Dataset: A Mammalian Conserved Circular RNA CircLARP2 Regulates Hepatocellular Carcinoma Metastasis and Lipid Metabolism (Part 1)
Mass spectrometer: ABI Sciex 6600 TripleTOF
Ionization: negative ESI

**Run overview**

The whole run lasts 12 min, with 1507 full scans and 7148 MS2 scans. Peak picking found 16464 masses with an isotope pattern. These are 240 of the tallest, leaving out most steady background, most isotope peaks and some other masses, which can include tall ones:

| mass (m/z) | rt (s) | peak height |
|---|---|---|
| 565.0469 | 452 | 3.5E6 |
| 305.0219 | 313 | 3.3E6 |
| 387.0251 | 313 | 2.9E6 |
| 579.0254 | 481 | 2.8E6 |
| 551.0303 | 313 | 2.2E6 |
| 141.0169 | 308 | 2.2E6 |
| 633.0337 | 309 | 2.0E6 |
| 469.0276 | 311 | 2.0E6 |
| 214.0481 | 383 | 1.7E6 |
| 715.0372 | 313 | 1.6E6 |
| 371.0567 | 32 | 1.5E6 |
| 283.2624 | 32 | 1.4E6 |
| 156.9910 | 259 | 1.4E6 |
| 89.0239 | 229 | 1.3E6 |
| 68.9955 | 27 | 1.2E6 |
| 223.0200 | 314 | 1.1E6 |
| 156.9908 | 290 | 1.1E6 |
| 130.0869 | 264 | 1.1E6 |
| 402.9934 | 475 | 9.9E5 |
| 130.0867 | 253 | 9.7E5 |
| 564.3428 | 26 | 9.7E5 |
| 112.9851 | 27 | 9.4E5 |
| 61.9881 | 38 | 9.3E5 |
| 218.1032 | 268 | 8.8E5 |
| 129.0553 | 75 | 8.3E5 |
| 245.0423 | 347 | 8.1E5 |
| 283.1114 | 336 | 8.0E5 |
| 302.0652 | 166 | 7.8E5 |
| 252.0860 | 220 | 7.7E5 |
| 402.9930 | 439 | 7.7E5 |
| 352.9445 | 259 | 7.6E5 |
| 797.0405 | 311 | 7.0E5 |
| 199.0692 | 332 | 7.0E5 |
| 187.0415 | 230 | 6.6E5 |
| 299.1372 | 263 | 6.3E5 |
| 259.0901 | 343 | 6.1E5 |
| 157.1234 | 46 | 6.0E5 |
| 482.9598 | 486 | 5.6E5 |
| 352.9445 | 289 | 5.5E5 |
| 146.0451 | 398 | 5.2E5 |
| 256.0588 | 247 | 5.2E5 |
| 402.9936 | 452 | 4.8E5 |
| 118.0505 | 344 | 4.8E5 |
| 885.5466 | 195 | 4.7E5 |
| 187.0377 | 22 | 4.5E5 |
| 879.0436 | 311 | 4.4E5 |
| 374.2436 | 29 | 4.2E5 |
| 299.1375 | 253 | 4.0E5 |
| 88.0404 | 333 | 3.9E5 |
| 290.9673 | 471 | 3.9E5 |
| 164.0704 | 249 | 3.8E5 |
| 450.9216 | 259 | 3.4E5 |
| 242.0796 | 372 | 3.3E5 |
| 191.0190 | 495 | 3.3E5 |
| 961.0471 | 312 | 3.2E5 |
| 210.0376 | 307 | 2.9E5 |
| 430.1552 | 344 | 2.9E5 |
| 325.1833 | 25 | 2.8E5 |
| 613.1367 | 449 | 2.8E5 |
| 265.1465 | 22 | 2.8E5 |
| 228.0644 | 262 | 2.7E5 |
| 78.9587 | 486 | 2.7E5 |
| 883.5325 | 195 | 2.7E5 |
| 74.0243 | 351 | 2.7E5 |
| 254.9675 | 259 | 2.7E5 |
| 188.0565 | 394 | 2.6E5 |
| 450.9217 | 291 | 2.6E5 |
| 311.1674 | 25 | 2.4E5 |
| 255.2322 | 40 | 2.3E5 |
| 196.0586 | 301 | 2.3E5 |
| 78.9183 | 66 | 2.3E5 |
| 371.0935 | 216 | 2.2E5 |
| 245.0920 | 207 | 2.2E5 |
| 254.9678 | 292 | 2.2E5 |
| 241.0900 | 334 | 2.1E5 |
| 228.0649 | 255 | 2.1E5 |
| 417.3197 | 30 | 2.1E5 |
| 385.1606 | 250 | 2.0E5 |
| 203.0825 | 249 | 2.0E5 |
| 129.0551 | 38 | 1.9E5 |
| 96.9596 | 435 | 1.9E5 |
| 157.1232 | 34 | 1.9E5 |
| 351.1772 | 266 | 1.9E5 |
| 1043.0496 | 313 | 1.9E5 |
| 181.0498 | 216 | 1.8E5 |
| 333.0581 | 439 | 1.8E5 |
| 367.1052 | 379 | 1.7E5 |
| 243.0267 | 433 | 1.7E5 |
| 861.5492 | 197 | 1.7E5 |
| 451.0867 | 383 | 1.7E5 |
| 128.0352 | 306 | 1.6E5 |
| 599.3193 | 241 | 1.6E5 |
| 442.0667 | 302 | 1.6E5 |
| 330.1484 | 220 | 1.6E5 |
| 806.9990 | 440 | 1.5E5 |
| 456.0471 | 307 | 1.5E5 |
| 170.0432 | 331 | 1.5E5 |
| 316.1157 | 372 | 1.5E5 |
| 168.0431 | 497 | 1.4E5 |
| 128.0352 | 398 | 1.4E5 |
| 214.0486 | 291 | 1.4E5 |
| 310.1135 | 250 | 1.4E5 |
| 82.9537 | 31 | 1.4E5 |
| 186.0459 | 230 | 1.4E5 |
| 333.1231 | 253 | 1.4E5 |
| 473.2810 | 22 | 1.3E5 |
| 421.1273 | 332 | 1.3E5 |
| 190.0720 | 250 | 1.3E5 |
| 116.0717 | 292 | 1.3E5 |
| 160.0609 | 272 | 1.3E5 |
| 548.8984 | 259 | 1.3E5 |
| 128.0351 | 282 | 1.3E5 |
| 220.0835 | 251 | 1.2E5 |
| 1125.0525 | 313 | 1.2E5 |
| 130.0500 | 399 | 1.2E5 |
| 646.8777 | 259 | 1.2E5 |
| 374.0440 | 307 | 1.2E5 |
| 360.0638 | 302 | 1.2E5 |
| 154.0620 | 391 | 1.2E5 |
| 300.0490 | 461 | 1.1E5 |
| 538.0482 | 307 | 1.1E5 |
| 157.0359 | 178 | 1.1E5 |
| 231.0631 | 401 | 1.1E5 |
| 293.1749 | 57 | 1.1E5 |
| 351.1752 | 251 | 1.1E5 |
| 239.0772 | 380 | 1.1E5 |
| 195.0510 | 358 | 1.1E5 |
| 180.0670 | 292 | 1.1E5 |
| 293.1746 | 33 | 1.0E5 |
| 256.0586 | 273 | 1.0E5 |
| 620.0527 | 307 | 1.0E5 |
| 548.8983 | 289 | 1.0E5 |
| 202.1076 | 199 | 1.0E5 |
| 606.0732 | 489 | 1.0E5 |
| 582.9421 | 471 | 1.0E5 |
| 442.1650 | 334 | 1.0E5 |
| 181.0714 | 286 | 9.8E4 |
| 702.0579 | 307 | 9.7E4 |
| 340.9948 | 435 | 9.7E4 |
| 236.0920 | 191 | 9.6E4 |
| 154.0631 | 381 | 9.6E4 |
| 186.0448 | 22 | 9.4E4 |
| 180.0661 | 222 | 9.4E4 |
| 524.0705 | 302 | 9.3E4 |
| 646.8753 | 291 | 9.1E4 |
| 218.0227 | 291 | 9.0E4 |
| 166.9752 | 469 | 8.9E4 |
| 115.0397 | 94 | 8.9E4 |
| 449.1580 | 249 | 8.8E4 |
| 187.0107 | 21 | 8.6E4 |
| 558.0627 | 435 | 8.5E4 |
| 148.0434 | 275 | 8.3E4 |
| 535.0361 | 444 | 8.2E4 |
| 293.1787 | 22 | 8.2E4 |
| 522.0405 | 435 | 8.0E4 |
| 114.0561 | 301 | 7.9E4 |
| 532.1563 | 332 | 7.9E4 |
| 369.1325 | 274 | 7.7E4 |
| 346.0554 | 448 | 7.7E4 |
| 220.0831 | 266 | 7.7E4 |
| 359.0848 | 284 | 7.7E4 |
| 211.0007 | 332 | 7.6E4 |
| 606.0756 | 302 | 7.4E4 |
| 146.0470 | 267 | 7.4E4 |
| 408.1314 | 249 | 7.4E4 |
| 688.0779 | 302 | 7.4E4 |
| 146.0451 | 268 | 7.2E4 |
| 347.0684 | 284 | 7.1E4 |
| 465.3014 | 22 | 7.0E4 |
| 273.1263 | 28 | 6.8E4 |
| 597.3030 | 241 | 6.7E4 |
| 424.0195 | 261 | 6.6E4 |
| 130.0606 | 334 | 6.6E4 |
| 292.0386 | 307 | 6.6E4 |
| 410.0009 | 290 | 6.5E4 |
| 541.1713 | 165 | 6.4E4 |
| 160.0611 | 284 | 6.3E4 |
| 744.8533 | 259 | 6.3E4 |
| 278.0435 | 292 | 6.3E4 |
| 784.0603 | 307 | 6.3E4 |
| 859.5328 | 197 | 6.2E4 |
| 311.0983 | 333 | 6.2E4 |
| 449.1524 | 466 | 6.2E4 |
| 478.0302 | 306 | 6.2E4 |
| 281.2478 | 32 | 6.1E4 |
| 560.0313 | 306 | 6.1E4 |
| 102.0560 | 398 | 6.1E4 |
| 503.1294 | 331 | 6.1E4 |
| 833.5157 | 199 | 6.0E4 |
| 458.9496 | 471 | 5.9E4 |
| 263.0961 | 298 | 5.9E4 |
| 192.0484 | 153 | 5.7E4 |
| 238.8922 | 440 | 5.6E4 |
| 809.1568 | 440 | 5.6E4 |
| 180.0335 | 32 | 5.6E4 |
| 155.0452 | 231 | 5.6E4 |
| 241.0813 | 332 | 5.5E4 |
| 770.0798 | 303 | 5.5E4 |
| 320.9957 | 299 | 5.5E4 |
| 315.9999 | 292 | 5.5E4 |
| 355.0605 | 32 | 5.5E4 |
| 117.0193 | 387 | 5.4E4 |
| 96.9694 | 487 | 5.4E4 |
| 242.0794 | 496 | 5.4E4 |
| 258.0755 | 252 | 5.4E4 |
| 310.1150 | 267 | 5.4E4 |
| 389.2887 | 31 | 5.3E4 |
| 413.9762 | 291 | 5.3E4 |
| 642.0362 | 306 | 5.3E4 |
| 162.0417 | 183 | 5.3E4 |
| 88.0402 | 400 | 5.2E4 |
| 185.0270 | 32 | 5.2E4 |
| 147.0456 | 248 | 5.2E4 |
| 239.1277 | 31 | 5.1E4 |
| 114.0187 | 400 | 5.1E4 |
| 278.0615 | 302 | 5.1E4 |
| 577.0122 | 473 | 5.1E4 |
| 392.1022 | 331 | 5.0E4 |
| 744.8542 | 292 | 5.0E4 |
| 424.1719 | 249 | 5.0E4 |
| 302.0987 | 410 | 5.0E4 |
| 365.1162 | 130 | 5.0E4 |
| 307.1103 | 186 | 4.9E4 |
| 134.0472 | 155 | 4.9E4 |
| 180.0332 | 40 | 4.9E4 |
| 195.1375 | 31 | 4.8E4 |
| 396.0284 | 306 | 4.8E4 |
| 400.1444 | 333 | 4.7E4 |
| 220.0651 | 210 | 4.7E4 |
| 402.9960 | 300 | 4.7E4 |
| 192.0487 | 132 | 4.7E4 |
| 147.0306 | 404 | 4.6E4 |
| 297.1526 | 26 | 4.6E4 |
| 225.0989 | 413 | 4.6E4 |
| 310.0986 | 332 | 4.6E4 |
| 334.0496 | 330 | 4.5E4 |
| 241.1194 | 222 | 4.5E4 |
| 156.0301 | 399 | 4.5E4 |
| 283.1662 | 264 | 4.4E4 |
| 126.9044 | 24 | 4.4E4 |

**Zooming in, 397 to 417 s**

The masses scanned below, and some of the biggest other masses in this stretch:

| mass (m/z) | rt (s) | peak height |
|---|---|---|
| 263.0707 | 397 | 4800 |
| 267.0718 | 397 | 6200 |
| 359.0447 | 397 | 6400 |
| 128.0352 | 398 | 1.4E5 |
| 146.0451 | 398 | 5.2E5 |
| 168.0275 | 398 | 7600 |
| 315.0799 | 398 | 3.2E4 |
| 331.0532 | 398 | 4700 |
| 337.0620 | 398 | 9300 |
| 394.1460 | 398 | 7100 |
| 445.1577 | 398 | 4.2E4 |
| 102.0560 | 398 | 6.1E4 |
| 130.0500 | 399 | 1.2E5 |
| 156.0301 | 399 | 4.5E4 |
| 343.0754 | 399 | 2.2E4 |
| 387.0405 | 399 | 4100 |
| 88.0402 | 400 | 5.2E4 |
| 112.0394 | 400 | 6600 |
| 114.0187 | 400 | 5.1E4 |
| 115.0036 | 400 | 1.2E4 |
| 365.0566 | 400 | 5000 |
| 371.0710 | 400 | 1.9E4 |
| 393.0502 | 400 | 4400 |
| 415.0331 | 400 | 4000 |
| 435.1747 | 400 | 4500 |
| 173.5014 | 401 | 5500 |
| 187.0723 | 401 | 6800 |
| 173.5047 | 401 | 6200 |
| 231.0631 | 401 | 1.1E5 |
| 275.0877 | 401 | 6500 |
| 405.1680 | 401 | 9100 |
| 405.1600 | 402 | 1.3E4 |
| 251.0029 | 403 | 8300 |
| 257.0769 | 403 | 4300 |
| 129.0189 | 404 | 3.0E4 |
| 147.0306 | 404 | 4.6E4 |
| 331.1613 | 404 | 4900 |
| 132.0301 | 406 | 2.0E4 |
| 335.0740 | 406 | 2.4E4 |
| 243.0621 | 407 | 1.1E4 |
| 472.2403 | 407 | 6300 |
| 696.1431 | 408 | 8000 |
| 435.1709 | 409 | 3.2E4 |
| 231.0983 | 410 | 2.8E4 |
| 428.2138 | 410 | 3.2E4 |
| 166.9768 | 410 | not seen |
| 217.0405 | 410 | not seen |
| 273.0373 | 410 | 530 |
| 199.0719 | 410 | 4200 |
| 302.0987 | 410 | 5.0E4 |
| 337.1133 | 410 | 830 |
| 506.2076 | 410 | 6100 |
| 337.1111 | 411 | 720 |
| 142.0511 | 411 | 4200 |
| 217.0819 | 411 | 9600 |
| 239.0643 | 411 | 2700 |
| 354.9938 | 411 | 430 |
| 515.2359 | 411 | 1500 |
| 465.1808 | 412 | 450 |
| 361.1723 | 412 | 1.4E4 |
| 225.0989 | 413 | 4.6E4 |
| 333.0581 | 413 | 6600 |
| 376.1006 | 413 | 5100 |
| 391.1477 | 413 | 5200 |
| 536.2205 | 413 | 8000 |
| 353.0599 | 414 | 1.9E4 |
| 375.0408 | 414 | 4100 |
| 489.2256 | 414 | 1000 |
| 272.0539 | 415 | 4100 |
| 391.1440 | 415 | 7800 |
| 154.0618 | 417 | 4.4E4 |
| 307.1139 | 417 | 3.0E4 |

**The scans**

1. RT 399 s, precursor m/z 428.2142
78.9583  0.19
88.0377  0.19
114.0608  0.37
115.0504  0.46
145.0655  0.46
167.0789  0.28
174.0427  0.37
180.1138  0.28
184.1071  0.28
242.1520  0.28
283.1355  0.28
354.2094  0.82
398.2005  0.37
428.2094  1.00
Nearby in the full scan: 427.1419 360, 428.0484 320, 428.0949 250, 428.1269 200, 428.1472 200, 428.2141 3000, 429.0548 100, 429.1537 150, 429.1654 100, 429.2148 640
Neutral losses: CH2O to 398.2005.

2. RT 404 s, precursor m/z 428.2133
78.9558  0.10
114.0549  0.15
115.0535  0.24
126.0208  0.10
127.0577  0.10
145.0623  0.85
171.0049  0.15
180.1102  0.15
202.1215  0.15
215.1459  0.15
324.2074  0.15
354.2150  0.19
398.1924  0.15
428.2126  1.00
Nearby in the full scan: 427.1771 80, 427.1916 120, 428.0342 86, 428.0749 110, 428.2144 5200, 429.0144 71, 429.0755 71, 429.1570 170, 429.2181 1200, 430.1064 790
Likely formula C18H31N5O7 ([M-H]-, ion C18H30N5O7-). This scan alone may not settle the call.
Peak assignments: 114.0549 C5H8NO2-; 115.0535 C9H7-; 126.0208 C5H4NO3-; 145.0623 C5H9N2O3-; 171.0049 C5H3N2O5-; 215.1459 C15H19O-; 354.2150 C16H28N5O4- (C2H2O3 lost); 428.2126 C18H30N5O7- precursor

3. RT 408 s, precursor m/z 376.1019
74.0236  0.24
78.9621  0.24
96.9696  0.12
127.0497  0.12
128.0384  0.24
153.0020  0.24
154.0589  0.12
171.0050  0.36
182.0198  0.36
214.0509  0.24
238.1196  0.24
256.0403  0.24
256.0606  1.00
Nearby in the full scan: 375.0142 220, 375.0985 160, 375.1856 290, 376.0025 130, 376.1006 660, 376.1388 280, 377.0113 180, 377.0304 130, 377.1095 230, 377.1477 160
Likely formula C11H24NO11P ([M-H]-, ion C11H23NO11P-). This scan alone may not settle the call.
Chance of each structure for C11H24NO11P [M-H]-: NCCOP(=O)(O)OCC(CO)OC1OC(CO)C(O)C(O)C1O (in silico): 0.08; NCCOP(=O)(O)OCC(O)COC1OC(CO)C(O)C(O)C1O (in silico): 0.04; venerose, NCCOP(=O)(O)OC1C(CO)OC(OCC(O)CO)C(O)C1O: 0.04; other: 0.84
Peak assignments: 74.0236 C2H4NO2-; 96.9696 H2O4P-; 171.0050 C3H8O6P-; 256.0403 C10H11NO5P-; 256.0606 C7H15NO7P-

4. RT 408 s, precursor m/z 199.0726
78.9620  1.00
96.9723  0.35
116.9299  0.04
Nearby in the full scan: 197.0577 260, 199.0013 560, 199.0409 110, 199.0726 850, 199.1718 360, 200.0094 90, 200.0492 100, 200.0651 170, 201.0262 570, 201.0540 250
Likely inorganic or metal-containing ion. The spectrum may be mixed.

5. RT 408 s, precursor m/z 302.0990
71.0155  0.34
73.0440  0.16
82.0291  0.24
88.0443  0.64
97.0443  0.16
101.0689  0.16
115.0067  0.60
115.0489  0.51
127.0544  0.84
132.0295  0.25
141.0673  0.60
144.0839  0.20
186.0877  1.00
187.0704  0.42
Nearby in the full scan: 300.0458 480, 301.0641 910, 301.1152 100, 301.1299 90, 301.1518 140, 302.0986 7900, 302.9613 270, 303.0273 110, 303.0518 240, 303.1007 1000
Likely formula C11H17N3O7 ([M-H]-, ion C11H16N3O7-). Class: Carboxylic acids and derivatives.
Chance of each structure for C11H17N3O7 [M-H]-: CC(=O)NC(CCC(N)=O)C(=O)NC(CC(=O)O)C(=O)O (in silico): 0.21; other: 0.79
Peak assignments: 71.0155 C3H3O2-; 82.0291 C4H4NO-; 127.0544 C10H7-; 132.0295 C4H6NO4-; 141.0673 C6H9N2O2-; 186.0877 C7H12N3O3-; 187.0704 C7H11N2O4-

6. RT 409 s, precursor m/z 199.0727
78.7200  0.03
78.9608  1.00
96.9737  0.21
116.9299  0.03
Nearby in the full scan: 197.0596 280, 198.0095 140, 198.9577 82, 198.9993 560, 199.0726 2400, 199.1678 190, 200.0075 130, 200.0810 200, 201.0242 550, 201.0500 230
Likely inorganic or metal-containing ion.

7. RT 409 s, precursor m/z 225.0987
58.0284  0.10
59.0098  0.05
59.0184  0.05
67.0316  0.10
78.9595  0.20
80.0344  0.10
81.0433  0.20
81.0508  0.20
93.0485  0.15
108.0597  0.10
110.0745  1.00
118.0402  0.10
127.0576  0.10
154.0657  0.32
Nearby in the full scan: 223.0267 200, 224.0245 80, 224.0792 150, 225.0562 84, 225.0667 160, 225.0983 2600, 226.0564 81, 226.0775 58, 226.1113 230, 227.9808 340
Likely Carnosine, NCCC(=O)NC(Cc1cnc[nH]1)C(=O)O (C9H14N4O3, [M-H]-).

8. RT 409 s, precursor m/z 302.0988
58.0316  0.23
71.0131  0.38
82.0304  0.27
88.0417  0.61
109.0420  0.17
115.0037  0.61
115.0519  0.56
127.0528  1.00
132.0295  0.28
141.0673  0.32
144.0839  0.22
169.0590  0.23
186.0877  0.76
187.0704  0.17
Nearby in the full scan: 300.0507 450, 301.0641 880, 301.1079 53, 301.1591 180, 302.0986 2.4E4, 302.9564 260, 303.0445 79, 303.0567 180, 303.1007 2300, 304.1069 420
Likely formula C11H17N3O7 ([M-H]-, ion C11H16N3O7-). Class: Carboxylic acids and derivatives.
Chance of each structure for C11H17N3O7 [M-H]-: CC(=O)NC(CCC(N)=O)C(=O)NC(CC(=O)O)C(=O)O (in silico): 0.21; other: 0.79
Peak assignments: 71.0131 C3H3O2-; 82.0304 C4H4NO-; 88.0417 C3H6NO2-; 109.0420 C5H5N2O-; 115.0037 C4H3O4-; 115.0519 C4H7N2O2-; 127.0528 C5H7N2O2-; 132.0295 C4H6NO4-; 141.0673 C6H9N2O2-; 186.0877 C7H12N3O3-; 187.0704 C7H11N2O4-

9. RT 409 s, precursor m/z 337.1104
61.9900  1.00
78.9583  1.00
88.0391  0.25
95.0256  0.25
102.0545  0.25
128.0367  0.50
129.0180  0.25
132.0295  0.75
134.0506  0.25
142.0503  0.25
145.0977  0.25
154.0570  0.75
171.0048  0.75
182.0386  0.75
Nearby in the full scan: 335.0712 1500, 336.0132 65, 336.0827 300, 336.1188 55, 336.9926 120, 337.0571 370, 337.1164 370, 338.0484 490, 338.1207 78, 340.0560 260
Best ion formula, uncertain: C13H17N6O3S-. Another ion of the same compound would help confirm this.
Peak assignments: 95.0256 C4H3N2O-; 128.0367 C5H6NO3-; 142.0503 C6H8NO3-; 145.0977 C6H13N2O2-; 182.0386 C7H8N3OS-

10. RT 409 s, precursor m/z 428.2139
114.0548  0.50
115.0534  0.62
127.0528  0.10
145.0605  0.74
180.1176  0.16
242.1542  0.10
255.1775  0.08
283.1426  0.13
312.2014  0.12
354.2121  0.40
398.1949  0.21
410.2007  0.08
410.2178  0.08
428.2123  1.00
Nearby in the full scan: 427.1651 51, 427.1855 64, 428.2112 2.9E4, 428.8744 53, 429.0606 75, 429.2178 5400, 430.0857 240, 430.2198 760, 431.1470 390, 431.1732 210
Likely formula C18H31N5O7 ([M-H]-, ion C18H30N5O7-). This scan alone may not settle the call.
Peak assignments: 114.0548 C5H8NO2-; 127.0528 C5H7N2O2-; 242.1542 C16H20NO-; 354.2121 C16H28N5O4- (C2H2O3 lost); 410.2007 C18H28N5O6- (H2O lost); 428.2123 C18H30N5O7- precursor

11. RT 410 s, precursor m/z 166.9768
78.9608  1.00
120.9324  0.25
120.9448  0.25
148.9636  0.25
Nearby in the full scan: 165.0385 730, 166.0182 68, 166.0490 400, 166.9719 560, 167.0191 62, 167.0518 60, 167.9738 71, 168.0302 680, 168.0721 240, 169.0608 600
Likely inorganic or metal-containing ion.

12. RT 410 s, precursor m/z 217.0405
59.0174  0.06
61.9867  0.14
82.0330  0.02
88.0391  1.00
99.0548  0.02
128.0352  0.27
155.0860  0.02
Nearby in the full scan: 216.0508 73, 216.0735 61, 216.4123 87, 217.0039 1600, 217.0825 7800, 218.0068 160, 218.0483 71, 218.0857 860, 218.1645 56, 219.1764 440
Small ions: 88.0391 C3H6NO2-. Candidate ion formulas, none certain: C6H9N4O3S- 0.31.

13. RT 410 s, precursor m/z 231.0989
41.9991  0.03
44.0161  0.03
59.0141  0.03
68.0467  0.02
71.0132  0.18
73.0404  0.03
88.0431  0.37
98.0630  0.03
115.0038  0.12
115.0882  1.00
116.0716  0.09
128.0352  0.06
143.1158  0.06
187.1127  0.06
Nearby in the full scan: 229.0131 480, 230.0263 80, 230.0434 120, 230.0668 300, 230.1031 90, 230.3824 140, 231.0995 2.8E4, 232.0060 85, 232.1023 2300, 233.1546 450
Tentatively H-val-asp-oh, CC(C)C(N)C(=O)NC(CC(=O)O)C(=O)O or a related isomer (C9H16N2O5, [M-H]-). Class: Carboxylic acids and derivatives.
Peak assignments: 71.0132 C3H3O2-; 115.0038 C4H3O4-; 115.0882 C5H11N2O-; 116.0716 C5H10NO2-; 128.0352 C5H6NO3-

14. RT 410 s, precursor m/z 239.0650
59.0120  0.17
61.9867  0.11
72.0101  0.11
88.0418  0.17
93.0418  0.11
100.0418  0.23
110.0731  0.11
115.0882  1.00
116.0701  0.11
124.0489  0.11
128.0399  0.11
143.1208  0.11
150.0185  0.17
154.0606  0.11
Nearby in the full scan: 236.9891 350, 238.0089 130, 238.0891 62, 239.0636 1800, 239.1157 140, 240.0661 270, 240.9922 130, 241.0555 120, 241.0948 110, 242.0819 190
Ion formula C8H12N2NaO5-; adduct and structure open. Class: Carboxylic acids and derivatives. Another ion of the same compound would help confirm this.
Peak assignments: 72.0101 C2H2NO2-; 88.0418 C3H6NO2-; 93.0418 C3H6N2Na-; 100.0418 C4H6NO2-; 115.0882 C5H11N2O-; 116.0701 C5H10NO2-

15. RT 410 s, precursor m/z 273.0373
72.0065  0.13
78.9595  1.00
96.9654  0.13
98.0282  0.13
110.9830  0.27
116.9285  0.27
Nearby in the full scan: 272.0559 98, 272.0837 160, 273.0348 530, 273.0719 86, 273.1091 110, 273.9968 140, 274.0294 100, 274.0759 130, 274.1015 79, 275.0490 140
Best ion formula, uncertain: C7H14O9P-.
Chance of each structure for C7H15O9P [M-H]-: Heptulose-2-Phosphate, CC1(OP(=O)(O)O)OC(CO)C(O)C(O)C1O: 0.12; O=P(O)(O)OC1CC(O)C(O)C(C(O)CO)O1: 0.04; 5-epi-Valiolol 7-phosphate, O=P(O)(O)OCC1(O)CC(O)C(O)C(O)C1O: 0.04; COC1OC(COP(=O)(O)O)C(O)C(O)C1O: 0.03; other: 0.77
Peak assignments: 78.9595 O3P-

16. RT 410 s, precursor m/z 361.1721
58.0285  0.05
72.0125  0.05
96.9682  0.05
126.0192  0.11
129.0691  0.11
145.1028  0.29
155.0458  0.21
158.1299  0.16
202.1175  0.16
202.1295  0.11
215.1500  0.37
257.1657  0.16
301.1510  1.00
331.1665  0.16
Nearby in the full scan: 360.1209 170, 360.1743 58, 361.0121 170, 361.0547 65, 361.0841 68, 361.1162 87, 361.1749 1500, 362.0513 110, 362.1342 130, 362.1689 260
Best ion formula, uncertain: C14H25N4O7-.
Peak assignments: 126.0192 C5H4NO3-; 129.0691 C10H9-; 145.1028 C11H13-; 155.0458 C6H7N2O3-; 158.1299 C7H16N3O-; 202.1175 C8H16N3O3-; 215.1500 C9H19N4O2-; 301.1510 C12H21N4O5- (C2H4O2 lost)

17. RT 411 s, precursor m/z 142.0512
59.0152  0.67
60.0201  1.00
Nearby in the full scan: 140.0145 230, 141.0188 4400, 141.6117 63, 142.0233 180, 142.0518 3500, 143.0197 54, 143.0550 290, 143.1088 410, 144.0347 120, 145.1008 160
Likely formula C6H9NO3 ([M-H]-, ion C6H8NO3-).
Peak assignments: 59.0152 C2H3O2- (C4H5NO lost)

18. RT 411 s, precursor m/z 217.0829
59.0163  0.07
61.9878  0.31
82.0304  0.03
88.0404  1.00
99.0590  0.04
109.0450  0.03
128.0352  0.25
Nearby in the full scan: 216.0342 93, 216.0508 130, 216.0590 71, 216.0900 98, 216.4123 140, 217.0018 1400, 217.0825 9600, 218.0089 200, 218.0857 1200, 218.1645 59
Ion formula C8H13N2O5-; adduct and structure open. Class: Carboxylic acids and derivatives.
Peak assignments: 88.0404 C3H6NO2-; 128.0352 C5H6NO3- (C3H7NO2 lost)

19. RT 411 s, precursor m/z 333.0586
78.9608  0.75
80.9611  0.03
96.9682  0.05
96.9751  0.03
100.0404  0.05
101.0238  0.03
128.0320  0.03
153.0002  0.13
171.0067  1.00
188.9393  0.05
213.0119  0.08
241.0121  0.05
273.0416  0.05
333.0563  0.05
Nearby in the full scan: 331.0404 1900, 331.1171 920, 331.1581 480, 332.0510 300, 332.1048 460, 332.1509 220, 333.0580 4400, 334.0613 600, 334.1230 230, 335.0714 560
Likely formula C9H19O11P ([M-H]-, ion C9H18O11P-). This scan alone may not settle the call.
Chance of each structure for C9H19O11P [M-H]-: Glycerylphosphoinositol, O=P(O)(OCC(O)CO)OC1C(O)C(O)C(O)C(O)C1O: 0.11; O=P(O)(O)OCC(O)COC1C(CO)OC(O)C(O)C1O: 0.03; other: 0.86
Peak assignments: 96.9682 H2O4P-; 171.0067 C3H8O6P-; 241.0121 C6H10O8P- (C3H8O3 lost); 333.0563 C9H18O11P- precursor

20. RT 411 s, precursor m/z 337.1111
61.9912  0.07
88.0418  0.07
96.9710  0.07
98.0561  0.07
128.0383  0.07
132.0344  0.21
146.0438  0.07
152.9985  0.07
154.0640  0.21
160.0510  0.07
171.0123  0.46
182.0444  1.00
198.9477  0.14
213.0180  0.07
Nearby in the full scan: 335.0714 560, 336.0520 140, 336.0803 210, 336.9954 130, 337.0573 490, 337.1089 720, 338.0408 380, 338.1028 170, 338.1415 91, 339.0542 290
Best ion formula, uncertain: C13H17N6O3S-. Another ion of the same compound would help confirm this. The spectrum may be mixed.
Peak assignments: 88.0418 C3H6NO2-; 160.0510 C8H6N3O-; 171.0123 C7H7O3S-

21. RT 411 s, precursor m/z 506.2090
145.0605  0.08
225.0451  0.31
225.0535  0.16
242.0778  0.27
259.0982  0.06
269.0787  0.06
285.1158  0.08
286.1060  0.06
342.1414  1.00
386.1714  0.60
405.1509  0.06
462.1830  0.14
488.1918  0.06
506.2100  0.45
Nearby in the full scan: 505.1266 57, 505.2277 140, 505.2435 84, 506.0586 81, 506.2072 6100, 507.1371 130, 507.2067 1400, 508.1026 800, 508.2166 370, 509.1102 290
Small ions: 145.0605 C5H9N2O3-. Candidate ion formulas, none certain: C23H32N5O6S- 0.14.

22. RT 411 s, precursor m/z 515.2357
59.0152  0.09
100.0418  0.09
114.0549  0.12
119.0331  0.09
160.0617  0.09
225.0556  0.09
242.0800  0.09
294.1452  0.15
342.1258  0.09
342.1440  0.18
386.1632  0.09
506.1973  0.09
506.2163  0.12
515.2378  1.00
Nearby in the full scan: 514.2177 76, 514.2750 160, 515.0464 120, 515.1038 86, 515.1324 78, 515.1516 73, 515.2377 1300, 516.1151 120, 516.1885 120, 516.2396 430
Small ions: 100.0418 C4H6NO2-, 59.0152 C2H3O2-.

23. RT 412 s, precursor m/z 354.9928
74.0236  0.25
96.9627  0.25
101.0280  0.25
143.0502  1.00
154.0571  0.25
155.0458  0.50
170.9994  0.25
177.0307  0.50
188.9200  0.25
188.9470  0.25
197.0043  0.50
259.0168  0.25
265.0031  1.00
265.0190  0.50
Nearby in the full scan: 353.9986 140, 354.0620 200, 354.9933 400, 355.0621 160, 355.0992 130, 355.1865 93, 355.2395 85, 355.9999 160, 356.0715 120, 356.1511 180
Small ions: 74.0236 C2H4NO2-. Often a marker: 74.0236 (glycinate); isomers are possible. Candidate ion formulas, none certain: C11H13Cl2N2O5S- 0.25. The spectrum may be mixed.

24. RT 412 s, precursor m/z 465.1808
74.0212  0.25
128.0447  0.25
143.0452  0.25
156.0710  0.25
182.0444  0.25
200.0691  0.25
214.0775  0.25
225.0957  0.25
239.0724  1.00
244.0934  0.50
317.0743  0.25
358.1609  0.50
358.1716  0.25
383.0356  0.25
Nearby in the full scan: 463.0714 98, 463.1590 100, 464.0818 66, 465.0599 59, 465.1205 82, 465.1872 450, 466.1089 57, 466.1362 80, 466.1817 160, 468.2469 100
Candidate ion formulas, none certain: C21H29N4O6S- 0.09.

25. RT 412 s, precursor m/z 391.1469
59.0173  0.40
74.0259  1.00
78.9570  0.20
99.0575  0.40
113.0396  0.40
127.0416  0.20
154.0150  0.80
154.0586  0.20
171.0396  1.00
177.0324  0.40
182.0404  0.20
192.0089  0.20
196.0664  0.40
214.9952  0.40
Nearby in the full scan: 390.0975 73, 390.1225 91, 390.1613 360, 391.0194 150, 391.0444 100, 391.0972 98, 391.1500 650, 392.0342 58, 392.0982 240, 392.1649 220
Best ion formula, uncertain: C14H23N4O9-.
Chance of each structure for C14H24N4O9 [M-H]-: CC(=O)NC1C(NC(=O)CC(N)C(=O)NCC(=O)O)OC(CO)C(O)C1O (in silico): 0.13; other: 0.87
Peak assignments: 74.0259 C2H4NO2-; 99.0575 C4H7N2O-; 113.0396 C9H5-; 127.0416 C6H7O3-; 154.0150 C6H4NO4-; 171.0396 C6H7N2O4-; 182.0404 C3H8N3O6-

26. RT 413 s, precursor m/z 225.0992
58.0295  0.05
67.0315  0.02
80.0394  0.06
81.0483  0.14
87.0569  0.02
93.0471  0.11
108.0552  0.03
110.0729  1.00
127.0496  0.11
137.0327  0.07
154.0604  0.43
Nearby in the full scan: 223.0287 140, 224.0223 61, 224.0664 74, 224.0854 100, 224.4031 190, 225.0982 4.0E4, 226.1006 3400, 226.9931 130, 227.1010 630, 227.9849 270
Ion formula C9H13N4O3-; adduct and structure open. Class: Carboxylic acids and derivatives.
Peak assignments: 58.0295 C2H4NO-; 93.0471 C5H5N2-; 110.0729 C5H8N3-; 127.0496 C5H7N2O2- (C4H6N2O lost); 154.0604 C6H8N3O2- (C3H5NO lost)

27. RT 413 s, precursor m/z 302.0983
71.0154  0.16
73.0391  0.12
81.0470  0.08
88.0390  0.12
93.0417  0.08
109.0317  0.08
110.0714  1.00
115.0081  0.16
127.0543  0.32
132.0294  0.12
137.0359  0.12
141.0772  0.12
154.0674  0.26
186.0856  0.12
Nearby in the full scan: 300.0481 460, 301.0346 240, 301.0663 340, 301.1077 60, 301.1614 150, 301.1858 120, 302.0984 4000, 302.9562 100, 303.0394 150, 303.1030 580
Likely formula C11H17N3O7 ([M-H]-, ion C11H16N3O7-). Class: Carboxylic acids and derivatives. This scan alone may not settle the call.
Chance of each structure for C11H17N3O7 [M-H]-: CC(=O)NC(CCC(N)=O)C(=O)NC(CC(=O)O)C(=O)O (in silico): 0.19; other: 0.81
Peak assignments: 71.0154 C3H3O2-; 73.0391 C2H5N2O-; 81.0470 C4H5N2-; 88.0390 C3H6NO2-; 110.0714 C5H8N3-; 127.0543 C10H7-; 132.0294 C4H6NO4-; 137.0359 C6H5N2O2-

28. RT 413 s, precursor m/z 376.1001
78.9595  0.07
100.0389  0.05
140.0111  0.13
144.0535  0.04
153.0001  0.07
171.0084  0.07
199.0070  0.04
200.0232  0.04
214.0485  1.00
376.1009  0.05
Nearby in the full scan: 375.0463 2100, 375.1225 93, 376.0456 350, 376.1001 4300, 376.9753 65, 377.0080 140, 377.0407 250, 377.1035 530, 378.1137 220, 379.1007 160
Likely formula C11H24NO11P ([M-H]-, ion C11H23NO11P-).
Chance of each structure for C11H24NO11P [M-H]-: NCCOP(=O)(O)OCC(CO)OC1OC(CO)C(O)C(O)C1O (in silico): 0.12; NCCOP(=O)(O)OCC(O)COC1OC(CO)C(O)C(O)C1O (in silico): 0.06; venerose, NCCOP(=O)(O)OC1C(CO)OC(OCC(O)CO)C(O)C1O: 0.05; other: 0.77
Peak assignments: 78.9595 O3P-; 100.0389 C4H6NO2-; 140.0111 C2H7NO4P-; 214.0485 C5H13NO6P-; 376.1009 C11H23NO11P- precursor

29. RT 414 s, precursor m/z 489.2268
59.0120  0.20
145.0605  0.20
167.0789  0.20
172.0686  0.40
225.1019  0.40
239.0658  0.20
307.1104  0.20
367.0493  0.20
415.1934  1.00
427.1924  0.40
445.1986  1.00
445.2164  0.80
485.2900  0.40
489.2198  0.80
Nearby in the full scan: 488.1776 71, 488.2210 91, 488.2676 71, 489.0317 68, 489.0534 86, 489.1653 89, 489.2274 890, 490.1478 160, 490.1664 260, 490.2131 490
Small ions: 145.0605 C5H9N2O3-.

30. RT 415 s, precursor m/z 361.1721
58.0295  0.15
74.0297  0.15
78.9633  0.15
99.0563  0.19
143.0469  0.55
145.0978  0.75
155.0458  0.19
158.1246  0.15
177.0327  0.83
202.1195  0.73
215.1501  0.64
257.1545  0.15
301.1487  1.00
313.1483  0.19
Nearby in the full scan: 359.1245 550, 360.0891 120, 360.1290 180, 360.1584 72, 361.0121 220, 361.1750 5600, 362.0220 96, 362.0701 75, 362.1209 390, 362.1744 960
Ion formula C14H25N4O7-; adduct and structure open. Class: Polypeptides.
Peak assignments: 58.0295 C2H4NO-; 99.0563 C4H7N2O-; 143.0469 C5H7N2O3-; 145.0978 C6H13N2O2-; 155.0458 C6H7N2O3-; 202.1195 C8H16N3O3-; 215.1501 C9H19N4O2-; 301.1487 C12H21N4O5- (C2H4O2 lost); 313.1483 C13H21N4O5- (CH4O2 lost)

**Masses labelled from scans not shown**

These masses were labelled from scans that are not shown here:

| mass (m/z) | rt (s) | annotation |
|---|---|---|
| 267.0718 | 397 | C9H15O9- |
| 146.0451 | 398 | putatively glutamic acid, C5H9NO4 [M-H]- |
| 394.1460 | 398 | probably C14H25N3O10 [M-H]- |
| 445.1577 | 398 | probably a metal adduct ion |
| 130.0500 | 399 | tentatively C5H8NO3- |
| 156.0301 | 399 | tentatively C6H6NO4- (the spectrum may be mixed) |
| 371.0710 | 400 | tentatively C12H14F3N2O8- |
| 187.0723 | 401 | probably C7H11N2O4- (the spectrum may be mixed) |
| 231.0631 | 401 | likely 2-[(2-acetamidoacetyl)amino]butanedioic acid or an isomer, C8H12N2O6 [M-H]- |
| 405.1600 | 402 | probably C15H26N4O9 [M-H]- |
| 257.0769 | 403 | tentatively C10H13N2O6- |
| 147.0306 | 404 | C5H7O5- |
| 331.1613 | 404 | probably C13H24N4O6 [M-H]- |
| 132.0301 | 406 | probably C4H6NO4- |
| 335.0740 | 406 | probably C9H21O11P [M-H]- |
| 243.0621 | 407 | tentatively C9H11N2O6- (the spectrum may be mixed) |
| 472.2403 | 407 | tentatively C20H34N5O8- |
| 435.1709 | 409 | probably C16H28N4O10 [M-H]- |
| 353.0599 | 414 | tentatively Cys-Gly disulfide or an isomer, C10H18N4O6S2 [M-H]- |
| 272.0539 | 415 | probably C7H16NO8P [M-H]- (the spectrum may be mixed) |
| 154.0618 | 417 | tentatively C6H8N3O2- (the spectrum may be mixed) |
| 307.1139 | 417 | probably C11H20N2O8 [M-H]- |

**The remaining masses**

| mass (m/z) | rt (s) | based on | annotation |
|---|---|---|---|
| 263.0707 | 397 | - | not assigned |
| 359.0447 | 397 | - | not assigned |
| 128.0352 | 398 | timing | probably [M-H-H2O]- of the molecule that gives 146.0451 (putatively glutamic acid) |
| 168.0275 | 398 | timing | probably [M+Na-2H]- of the molecule that gives 146.0451 (putatively glutamic acid) |
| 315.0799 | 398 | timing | probably [2M+Na-2H]- of the molecule that gives 146.0451 (putatively glutamic acid) |
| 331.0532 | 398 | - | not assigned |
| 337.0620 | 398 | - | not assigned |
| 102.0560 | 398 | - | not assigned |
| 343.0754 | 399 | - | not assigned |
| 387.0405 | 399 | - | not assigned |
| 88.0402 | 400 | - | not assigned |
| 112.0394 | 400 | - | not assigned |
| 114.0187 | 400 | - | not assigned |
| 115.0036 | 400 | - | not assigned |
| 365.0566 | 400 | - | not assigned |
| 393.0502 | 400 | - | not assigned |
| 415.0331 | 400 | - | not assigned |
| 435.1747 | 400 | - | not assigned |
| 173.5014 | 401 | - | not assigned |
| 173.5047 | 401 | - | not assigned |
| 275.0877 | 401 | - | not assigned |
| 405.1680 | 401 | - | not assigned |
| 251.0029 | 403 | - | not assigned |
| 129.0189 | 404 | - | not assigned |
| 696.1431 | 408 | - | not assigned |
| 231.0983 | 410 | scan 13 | tentatively H-val-asp-oh or an isomer, C9H16N2O5 [M-H]- |
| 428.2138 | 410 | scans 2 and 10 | probably C18H31N5O7 [M-H]- |
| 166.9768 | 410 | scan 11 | probably an inorganic or metal-containing ion (not in the survey scan, so doubtful) |
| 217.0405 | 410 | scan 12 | not assigned |
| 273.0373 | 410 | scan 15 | tentatively C7H14O9P- |
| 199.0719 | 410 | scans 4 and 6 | probably an inorganic or metal-containing ion |
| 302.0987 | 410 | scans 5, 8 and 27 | probably C11H17N3O7 [M-H]- |
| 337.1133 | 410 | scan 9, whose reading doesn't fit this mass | not assigned |
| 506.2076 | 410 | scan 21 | not assigned |
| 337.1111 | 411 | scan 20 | tentatively C13H17N6O3S- (the spectrum may be mixed) |
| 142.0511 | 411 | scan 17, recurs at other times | probably C6H9NO3 [M-H]- (perhaps background, or a peak's tail) |
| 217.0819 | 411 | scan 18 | C8H13N2O5- |
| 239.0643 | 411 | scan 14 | probably C8H12N2NaO5- |
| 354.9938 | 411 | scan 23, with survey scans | probably an isotope peak of 352.9950 |
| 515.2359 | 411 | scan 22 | not assigned |
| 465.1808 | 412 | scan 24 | not assigned |
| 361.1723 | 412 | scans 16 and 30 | tentatively C14H25N4O7- |
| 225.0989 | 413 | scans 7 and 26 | likely Carnosine, C9H14N4O3 [M-H]- |
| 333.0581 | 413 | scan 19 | probably C9H19O11P [M-H]- |
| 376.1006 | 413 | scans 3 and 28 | probably C11H24NO11P [M-H]- |
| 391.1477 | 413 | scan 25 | tentatively C14H23N4O9- |
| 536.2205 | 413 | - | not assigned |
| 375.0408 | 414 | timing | probably [M+Na-2H]- of the molecule that gives 353.0599 (tentatively Cys-Gly disulfide or an isomer) |
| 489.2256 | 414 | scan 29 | not assigned |
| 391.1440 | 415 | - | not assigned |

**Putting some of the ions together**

- At 398 s, 4 masses probably come from one molecule, putatively glutamic acid (C5H9NO4): 146.0451 [M-H]-, 168.0275 [M+Na-2H]-, 128.0352 [M-H-H2O]- and 315.0799 [2M+Na-2H]-.
- At 414 s, 2 masses probably come from one molecule, tentatively Cys-Gly disulfide or an isomer (C10H18N4O6S2): 353.0599 [M-H]- and 375.0408 [M+Na-2H]-.